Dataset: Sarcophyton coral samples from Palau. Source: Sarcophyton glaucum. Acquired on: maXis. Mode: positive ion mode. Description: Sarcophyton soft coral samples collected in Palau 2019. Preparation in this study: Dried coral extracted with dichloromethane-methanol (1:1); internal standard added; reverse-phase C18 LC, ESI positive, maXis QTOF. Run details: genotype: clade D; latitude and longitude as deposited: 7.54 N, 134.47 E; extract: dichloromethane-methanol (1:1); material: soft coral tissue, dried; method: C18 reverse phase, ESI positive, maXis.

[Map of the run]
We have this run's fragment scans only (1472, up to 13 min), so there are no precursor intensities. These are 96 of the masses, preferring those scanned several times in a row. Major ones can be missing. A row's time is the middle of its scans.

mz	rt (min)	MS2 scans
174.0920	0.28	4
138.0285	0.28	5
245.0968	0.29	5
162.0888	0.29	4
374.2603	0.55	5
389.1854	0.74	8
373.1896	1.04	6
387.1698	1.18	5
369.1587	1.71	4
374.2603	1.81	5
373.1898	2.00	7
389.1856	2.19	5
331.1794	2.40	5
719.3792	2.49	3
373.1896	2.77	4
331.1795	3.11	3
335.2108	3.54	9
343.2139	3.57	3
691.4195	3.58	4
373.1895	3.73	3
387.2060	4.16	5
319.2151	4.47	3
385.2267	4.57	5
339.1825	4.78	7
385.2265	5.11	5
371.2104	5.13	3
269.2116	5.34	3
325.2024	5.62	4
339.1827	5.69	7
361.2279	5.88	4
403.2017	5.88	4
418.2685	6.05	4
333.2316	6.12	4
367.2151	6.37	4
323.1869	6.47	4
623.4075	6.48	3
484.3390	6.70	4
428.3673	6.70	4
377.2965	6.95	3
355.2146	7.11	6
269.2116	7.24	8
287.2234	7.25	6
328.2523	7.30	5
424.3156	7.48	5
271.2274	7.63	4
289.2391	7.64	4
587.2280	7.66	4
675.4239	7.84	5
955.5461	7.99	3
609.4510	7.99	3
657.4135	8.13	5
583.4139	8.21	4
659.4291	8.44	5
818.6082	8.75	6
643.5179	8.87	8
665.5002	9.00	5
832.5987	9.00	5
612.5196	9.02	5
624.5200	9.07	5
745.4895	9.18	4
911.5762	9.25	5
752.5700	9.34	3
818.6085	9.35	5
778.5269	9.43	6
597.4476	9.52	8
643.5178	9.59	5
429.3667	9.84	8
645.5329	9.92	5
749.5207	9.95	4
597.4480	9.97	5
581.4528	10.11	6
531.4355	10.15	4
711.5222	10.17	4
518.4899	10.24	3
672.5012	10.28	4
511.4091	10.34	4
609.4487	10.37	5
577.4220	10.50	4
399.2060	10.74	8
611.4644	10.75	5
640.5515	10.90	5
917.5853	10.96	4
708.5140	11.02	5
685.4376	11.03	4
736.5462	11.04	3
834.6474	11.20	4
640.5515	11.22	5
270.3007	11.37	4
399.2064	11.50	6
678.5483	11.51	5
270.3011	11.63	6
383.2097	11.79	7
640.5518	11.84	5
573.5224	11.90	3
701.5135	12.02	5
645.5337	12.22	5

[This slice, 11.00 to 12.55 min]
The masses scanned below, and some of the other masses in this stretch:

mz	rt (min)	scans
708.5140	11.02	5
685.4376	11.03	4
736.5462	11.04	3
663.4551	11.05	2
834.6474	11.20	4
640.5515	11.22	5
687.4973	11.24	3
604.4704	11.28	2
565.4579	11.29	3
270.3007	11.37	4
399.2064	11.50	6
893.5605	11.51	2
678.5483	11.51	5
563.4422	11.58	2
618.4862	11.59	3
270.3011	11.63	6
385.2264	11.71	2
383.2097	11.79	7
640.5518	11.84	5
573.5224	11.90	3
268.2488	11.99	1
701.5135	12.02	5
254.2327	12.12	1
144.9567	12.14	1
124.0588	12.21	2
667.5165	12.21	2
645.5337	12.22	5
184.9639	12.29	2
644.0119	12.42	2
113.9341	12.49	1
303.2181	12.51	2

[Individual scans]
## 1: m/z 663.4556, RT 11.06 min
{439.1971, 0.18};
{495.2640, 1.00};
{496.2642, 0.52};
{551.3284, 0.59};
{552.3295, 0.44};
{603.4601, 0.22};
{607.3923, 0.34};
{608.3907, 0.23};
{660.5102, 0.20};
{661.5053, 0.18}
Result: Precursor loses C4H8 to 607.3923. The ion is C42H64O4P+. This scan alone may not settle the call.

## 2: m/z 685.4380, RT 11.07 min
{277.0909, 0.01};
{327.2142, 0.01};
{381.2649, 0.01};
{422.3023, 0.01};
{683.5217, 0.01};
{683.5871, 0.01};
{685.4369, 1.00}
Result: The ion is C42H63NaO4P+. Another ion of the same compound would help confirm this.

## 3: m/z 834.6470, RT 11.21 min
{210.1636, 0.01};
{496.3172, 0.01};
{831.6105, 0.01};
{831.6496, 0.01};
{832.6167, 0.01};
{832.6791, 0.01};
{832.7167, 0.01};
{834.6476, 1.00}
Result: Ion formula probably C47H89NNaO9+. Another ion of the same compound would help confirm this.

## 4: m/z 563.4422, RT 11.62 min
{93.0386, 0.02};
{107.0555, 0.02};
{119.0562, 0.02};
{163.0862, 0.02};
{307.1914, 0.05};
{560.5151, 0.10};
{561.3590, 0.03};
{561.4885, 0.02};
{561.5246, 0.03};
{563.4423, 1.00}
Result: Unassigned.

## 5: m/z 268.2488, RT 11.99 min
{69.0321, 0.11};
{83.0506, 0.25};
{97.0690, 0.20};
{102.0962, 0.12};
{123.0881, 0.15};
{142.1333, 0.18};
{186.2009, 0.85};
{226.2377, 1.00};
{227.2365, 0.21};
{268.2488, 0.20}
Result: Precursor loses C2H2O to 226.2377. Low-mass fragments fit 142.1333 C7H16N3+.

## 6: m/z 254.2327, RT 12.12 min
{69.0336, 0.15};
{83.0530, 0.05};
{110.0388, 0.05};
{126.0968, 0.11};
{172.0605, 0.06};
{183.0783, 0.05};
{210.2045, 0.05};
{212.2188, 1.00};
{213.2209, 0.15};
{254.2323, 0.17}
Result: No annotation.

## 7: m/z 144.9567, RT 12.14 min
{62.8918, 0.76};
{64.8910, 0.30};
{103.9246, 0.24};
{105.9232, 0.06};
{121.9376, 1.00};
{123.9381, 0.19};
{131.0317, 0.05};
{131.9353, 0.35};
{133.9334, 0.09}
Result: Reads as inorganic or metal-containing ion. Confidence 0.80.

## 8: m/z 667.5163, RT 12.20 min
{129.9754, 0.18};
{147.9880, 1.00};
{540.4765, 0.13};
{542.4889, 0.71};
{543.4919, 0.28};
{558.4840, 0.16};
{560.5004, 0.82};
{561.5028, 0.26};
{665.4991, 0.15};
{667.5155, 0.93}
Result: Ranked ion formulas (unconfirmed): C36H73N2NaO5P+ 0.29.

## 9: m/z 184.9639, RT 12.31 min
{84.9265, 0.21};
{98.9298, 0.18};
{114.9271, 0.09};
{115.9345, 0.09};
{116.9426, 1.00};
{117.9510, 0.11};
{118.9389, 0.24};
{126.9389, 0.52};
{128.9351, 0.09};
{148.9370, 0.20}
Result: Reads as inorganic or metal-containing ion. Confidence 0.80.

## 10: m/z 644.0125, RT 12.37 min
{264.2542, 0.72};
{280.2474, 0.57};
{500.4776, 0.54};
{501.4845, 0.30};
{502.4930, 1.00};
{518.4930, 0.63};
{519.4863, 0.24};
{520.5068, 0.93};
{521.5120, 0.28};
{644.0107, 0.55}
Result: Reads as inorganic or metal-containing ion. This scan alone may not settle the call. Confidence 0.74.

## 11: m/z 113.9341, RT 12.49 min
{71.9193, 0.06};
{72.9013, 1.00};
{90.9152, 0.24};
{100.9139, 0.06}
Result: Reads as inorganic or metal-containing ion. Confidence 0.80.

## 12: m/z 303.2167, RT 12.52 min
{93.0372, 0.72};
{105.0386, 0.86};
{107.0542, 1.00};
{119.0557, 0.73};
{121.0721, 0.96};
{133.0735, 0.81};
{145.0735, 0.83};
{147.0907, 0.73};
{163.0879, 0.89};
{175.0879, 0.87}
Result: No confident match or formula.

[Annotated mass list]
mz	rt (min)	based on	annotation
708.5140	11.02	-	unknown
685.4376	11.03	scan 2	probably C42H63NaO4P+
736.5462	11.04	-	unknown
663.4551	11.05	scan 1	probably C42H64O4P+
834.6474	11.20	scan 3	tentatively C47H89NNaO9+
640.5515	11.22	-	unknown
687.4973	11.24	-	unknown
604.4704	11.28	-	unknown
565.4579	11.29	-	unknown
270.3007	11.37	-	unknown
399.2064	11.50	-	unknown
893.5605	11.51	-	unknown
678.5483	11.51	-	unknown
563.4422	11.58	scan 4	unknown
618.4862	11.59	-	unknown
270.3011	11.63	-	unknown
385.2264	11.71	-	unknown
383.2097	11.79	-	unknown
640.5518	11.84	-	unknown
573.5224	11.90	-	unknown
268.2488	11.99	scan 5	unknown
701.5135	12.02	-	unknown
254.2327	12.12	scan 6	unknown
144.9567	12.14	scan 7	probably an inorganic or metal-containing ion
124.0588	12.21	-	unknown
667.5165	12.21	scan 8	unknown
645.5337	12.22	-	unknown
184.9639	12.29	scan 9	probably an inorganic or metal-containing ion
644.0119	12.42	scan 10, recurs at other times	probably an inorganic or metal-containing ion (perhaps background, or a peak's tail)
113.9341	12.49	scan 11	probably an inorganic or metal-containing ion
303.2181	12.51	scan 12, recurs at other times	unknown (perhaps background, or a peak's tail)